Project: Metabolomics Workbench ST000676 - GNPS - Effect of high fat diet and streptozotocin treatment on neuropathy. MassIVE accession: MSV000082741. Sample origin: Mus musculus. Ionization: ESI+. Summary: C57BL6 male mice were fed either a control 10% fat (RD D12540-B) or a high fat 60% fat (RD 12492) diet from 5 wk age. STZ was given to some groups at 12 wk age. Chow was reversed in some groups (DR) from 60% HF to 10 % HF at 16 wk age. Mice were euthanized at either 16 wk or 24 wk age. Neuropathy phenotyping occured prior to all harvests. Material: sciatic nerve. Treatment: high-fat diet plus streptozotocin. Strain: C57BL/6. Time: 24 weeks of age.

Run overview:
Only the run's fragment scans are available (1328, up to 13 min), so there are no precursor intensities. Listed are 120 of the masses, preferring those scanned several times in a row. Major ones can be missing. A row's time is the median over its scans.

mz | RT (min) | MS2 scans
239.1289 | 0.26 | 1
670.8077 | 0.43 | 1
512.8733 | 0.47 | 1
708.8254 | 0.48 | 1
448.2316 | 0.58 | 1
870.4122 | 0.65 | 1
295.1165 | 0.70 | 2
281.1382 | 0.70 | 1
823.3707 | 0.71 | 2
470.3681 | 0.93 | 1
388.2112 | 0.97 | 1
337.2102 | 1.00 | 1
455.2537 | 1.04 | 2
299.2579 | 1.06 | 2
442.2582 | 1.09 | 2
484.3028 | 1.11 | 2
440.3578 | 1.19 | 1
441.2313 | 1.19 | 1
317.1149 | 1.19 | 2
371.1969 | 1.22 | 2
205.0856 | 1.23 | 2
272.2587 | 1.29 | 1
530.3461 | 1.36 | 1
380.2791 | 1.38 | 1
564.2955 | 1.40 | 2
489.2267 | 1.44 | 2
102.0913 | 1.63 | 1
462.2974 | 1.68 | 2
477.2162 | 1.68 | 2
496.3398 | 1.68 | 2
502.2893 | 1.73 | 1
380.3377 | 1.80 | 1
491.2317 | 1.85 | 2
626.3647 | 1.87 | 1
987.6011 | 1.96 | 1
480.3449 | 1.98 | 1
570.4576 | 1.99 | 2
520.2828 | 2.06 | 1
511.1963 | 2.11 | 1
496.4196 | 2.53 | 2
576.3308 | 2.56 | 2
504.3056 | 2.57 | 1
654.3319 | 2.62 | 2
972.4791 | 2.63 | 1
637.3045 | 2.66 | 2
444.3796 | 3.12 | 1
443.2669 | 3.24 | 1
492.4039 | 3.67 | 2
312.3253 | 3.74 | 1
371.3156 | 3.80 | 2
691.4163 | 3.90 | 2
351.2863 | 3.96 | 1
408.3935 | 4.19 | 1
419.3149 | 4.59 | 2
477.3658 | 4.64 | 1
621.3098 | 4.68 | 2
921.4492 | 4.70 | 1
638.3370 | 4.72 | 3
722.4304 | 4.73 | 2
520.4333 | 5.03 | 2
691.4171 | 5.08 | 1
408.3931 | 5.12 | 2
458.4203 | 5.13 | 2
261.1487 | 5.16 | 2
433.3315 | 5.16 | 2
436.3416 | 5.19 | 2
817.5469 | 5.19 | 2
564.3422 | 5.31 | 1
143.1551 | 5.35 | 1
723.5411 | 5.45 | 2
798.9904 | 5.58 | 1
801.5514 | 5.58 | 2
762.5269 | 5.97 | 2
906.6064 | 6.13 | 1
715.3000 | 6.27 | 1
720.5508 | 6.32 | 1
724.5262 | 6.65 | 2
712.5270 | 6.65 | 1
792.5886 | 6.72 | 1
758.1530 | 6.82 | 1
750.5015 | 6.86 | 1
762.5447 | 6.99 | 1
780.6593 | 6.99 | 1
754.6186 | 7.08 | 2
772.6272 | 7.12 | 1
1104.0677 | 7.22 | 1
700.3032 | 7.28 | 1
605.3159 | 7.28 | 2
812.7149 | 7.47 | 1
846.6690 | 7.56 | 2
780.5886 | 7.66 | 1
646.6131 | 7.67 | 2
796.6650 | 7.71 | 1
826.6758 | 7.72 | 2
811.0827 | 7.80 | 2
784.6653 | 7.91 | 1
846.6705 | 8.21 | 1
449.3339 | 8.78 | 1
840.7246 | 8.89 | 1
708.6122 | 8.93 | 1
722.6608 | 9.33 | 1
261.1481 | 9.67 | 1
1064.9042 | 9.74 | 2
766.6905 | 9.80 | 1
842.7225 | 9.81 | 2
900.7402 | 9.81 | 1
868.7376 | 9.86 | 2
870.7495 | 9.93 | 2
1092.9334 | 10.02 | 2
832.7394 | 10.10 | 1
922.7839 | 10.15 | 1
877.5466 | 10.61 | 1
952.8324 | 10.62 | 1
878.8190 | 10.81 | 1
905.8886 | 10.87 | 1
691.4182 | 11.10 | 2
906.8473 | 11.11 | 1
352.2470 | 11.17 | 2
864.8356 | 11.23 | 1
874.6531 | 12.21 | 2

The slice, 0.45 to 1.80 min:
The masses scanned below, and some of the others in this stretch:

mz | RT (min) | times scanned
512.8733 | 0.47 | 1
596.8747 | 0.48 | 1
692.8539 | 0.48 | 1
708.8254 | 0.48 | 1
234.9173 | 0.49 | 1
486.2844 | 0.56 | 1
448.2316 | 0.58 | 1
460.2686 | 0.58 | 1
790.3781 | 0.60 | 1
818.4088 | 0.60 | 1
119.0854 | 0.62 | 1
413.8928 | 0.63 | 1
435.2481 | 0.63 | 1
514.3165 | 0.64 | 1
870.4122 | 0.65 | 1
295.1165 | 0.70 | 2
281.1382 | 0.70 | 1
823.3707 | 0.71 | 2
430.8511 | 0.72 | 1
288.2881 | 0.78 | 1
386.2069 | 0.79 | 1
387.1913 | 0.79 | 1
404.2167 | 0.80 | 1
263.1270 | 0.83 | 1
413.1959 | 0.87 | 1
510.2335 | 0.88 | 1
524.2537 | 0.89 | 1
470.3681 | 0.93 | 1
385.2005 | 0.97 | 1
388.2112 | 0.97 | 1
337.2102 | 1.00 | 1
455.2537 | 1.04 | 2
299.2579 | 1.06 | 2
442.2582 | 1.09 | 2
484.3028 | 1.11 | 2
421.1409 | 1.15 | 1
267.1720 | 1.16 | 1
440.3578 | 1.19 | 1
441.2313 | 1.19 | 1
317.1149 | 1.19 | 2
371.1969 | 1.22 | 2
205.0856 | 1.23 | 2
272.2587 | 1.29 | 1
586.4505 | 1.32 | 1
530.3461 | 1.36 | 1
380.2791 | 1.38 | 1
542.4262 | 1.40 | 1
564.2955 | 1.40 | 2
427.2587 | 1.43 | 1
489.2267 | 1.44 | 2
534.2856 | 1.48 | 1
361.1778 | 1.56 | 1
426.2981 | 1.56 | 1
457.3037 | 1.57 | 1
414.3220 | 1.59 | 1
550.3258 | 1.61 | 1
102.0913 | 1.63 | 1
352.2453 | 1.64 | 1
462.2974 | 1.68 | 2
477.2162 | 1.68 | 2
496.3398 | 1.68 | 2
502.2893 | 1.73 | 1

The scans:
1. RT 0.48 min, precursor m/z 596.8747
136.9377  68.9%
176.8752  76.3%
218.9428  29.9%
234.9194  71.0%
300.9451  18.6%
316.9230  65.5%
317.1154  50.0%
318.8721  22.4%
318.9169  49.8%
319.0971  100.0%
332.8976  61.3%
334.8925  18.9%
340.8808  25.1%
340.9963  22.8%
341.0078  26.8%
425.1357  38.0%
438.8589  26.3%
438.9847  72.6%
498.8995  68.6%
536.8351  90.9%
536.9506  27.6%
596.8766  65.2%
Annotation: Reads as inorganic or metal-containing ion.

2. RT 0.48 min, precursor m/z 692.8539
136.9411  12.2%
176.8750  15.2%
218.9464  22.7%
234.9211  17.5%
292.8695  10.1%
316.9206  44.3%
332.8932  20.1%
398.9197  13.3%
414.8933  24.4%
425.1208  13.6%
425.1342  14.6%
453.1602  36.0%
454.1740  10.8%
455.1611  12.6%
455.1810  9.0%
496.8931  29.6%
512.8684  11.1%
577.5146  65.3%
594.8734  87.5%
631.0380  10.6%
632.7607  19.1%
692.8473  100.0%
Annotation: Reads as inorganic or metal-containing ion.

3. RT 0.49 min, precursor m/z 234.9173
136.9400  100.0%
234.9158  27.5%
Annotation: Reads as salt cluster ion (C2H6O6PK2+). This scan alone may not settle the call.

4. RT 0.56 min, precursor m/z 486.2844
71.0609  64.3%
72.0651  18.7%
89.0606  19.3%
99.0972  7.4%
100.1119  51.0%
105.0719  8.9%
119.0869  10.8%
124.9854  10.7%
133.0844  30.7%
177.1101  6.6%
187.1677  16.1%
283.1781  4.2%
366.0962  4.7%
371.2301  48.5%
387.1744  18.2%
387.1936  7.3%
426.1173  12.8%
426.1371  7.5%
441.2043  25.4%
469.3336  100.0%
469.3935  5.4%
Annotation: Low-mass fragments fit 100.1119 C6H14N+, 89.0606 C4H9O2+, 71.0609 C3H7N2+.

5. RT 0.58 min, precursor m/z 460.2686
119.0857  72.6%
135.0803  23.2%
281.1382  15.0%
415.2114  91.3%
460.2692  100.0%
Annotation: Tentative composition C26H38NO6+.
Peaks:
- 460.2692 = C26H38NO6+ (precursor)
- 415.2114 = C24H31O6+ (loss of C2H7N)
- 281.1382 = C15H21O5+ (loss of C11H17NO)
- 135.0803 = C9H11O+
- 119.0857 = C9H11+

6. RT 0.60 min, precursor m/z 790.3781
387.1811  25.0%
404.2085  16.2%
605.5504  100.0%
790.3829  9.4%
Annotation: Tentative composition C44H56NO12+. Another ion of the same compound would help confirm this.

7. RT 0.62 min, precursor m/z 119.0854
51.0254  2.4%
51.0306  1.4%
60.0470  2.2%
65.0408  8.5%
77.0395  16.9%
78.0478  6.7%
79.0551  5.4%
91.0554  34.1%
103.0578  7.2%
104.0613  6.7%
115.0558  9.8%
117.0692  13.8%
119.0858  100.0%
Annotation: Tentative composition C9H11+. The call may need more than this one scan.

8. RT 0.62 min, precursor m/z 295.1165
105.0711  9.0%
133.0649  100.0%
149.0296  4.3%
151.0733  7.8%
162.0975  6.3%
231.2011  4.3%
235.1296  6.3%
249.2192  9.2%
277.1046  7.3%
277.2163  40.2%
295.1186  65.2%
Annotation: Tentative composition C15H19O6+. This scan alone may not settle the call.
Peaks:
- 295.1186 = C15H19O6+ (precursor)
- 133.0649 = C9H9O+ (loss of C6H10O5)

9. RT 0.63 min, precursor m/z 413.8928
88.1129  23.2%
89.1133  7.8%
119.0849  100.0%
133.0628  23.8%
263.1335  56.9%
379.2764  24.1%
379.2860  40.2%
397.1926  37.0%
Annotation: Low-mass fragments fit 119.0849 C9H11+, 88.1129 C5H14N+.

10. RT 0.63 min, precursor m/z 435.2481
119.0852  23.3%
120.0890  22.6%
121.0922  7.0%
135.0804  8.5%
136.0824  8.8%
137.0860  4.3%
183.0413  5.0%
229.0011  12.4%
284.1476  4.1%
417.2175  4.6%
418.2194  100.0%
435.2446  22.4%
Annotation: Low-mass fragments fit 119.0852 C9H11+.

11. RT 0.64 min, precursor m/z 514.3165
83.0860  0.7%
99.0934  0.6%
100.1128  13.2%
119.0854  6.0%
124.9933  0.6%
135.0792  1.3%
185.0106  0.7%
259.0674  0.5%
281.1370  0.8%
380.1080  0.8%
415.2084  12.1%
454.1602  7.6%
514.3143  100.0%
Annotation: Low-mass fragments fit 119.0854 C9H11+, 100.1128 C6H14N+, 83.0860 C6H11+.

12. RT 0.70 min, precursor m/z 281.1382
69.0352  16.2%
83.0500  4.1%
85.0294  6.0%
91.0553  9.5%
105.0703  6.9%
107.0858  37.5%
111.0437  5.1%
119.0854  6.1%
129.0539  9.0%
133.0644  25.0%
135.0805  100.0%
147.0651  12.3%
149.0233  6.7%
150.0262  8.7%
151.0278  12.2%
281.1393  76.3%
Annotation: Ion formula C15H21O5+; adduct and structure open.
Peaks:
- 281.1393 = C15H21O5+ (precursor)
- 149.0233 = C8H5O3+ (loss of C7H16O2)
- 147.0651 = C6H11O4+ (loss of C9H10O)
- 135.0805 = C9H11O+ (loss of C6H10O4)
- 133.0644 = C9H9O+ (loss of C6H12O4)
- 129.0539 = C6H9O3+ (loss of C9H12O2)
- 119.0854 = C9H11+ (loss of C6H10O5)
- 111.0437 = C6H7O2+ (loss of C9H14O3)
- 107.0858 = C8H11+ (loss of C7H10O5)
- 105.0703 = C8H9+ (loss of C7H12O5)
- 83.0500 = C5H7O+ (loss of C10H14O4)

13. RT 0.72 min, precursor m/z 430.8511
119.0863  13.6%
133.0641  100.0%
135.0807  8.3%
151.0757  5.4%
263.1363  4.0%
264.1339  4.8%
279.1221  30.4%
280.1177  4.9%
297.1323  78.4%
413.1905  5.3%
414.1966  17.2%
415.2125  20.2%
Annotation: Low-mass fragments fit 135.0807 C9H11O+, 119.0863 C9H11+.

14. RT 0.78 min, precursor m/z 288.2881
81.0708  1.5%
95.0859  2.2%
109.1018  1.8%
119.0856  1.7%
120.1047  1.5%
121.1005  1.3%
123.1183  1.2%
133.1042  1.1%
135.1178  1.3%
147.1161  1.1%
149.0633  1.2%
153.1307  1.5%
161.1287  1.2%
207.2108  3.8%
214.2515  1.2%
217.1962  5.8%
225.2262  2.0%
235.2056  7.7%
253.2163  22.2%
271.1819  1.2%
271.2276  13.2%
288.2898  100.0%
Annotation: Tentative composition C17H38NO2+.

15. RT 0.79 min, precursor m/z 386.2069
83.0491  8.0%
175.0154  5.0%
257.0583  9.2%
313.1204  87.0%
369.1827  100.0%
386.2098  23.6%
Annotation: Tentative composition C19H33NO5P+.
Peaks:
- 386.2098 = C19H33NO5P+ (precursor)
- 369.1827 = C19H30O5P+ (loss of NH3)
- 313.1204 = C15H22O5P+ (loss of C4H11N)
- 257.0583 = C11H14O5P+ (loss of C8H19N)
- 175.0154 = C6H8O4P+
- 83.0491 = C5H7O+

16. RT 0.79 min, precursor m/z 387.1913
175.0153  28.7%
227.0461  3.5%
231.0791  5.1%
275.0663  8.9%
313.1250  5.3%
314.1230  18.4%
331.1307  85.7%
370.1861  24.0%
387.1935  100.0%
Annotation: Tentative composition C21H27N2O5+. This scan alone may not settle the call.
Peaks:
- 387.1935 = C21H27N2O5+ (precursor)
- 370.1861 = C21H26N2O4+•
- 331.1307 = C17H19N2O5+ (loss of C4H8)
- 275.0663 = C13H11N2O5+ (loss of C8H16)
- 227.0461 = C12H7N2O3+ (loss of C9H20O2)

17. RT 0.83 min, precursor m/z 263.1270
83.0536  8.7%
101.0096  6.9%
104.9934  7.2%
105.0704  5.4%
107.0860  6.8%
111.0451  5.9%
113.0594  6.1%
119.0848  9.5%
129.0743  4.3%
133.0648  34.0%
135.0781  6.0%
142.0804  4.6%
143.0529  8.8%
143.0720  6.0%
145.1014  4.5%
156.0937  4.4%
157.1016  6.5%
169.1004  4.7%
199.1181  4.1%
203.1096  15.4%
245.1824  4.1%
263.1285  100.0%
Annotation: Ion formula C15H19O4+; adduct and structure open.

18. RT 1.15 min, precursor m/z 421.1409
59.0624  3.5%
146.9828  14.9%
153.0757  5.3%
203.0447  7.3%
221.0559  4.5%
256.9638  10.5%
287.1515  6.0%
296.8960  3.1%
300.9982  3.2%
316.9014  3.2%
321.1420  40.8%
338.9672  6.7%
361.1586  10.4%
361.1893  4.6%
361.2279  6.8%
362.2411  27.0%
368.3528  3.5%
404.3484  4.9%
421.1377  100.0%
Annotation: Tentative composition C23H26KO5+. Another ion of the same compound would help confirm this.

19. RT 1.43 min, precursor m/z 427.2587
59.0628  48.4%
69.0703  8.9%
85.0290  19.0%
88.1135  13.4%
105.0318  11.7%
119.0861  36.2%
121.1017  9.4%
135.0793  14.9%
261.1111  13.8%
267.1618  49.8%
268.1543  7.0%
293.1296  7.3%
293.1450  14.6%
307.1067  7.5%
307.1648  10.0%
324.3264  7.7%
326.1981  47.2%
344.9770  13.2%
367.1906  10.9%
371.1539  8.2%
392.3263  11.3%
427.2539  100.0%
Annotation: Low-mass fragments fit 121.1017 C9H13+, 119.0861 C9H11+, 85.0290 C4H5O2+, 69.0703 C5H9+.

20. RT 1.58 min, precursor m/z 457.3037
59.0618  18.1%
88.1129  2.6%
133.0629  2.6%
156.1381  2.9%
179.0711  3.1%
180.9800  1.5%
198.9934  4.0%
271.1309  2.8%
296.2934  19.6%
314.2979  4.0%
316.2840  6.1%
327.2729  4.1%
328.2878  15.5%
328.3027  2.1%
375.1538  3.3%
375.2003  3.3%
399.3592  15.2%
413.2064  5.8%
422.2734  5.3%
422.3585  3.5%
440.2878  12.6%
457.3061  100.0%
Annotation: Losses from the precursor: C2H8NO4P to 316.2840. Low-mass fragments fit 88.1129 C5H14N+.

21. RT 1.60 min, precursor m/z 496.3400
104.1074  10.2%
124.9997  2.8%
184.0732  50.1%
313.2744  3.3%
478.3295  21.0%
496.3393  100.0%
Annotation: LPC 16:0, C24H50NO7P, [M+H]+; lysophosphatidylcholine by its class-specific fragments. Branching and the place of the chain on the backbone are not determined.
Peaks:
- 496.3393 = C24H51NO7P+ (precursor)
- 478.3295 = C24H49NO6P+ (loss of H2O)
- 313.2744 = C19H37O3+ (loss of C5H14NO4P)
- 184.0732 = C5H15NO4P+
- 124.9997 = C2H6O4P+
- 104.1074 = C5H14NO+

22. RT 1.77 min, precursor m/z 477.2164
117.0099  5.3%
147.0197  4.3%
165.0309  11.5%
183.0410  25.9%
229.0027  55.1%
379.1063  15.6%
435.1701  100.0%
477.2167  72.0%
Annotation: Tentative composition C22H39O7P2+. Class: Benzene and substituted derivatives.
Peaks:
- 477.2167 = C22H39O7P2+ (precursor)
- 435.1701 = C19H33O7P2+ (loss of C3H6)
- 379.1063 = C15H25O7P2+ (loss of C7H14)
- 229.0027 = C5H11O6P2+
- 165.0309 = C5H10O4P+
- 147.0197 = C5H8O3P+

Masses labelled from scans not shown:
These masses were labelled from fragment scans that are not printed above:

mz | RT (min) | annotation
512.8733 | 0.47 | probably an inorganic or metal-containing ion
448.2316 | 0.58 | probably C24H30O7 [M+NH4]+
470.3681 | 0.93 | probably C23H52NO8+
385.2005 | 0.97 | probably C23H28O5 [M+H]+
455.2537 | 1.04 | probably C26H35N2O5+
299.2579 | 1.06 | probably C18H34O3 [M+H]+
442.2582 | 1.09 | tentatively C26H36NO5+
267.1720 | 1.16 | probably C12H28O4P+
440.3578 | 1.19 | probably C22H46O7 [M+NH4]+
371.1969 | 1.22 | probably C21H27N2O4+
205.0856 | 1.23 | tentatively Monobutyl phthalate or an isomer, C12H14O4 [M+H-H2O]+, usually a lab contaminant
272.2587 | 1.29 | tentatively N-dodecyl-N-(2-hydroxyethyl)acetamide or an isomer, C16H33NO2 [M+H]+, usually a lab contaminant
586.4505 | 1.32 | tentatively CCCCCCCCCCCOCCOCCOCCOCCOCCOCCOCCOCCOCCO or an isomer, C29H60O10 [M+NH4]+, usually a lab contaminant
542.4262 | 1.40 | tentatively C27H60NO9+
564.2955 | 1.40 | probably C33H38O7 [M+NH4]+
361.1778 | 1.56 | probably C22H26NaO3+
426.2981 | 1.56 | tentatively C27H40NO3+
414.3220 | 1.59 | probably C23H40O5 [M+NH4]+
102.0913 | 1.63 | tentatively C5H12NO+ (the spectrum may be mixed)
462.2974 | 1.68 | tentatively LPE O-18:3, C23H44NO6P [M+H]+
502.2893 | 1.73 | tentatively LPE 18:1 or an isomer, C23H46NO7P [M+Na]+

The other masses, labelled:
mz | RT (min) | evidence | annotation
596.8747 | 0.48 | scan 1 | probably an inorganic or metal-containing ion
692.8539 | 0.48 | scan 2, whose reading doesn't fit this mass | unknown
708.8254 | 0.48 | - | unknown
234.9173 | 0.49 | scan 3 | probably a salt cluster ion
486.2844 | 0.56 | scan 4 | unknown
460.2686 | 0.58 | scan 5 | tentatively C26H38NO6+
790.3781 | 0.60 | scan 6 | tentatively C44H56NO12+
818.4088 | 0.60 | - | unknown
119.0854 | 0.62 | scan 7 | tentatively C9H11+
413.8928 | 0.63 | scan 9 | unknown
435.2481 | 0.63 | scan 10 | unknown
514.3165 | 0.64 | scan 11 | unknown
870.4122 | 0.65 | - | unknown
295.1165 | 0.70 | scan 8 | tentatively C15H19O6+
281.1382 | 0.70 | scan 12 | C15H21O5+
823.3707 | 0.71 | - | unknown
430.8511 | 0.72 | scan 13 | unknown
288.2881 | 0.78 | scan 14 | tentatively C17H38NO2+
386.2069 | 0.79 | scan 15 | tentatively C19H33NO5P+
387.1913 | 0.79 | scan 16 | tentatively C21H27N2O5+
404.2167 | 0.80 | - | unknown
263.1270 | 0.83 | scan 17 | probably C15H19O4+
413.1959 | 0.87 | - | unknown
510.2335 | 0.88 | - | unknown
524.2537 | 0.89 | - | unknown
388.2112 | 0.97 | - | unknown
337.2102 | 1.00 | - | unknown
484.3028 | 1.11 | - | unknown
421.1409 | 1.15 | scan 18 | tentatively C23H26KO5+
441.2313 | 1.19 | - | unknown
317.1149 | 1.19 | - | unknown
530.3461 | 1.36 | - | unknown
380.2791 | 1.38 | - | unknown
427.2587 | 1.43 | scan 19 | unknown
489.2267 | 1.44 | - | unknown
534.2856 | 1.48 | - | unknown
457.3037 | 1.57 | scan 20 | unknown
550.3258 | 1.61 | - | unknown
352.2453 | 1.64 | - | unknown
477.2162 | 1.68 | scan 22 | tentatively C22H39O7P2+
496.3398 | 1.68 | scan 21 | LPC 16:0, C24H50NO7P [M+H]+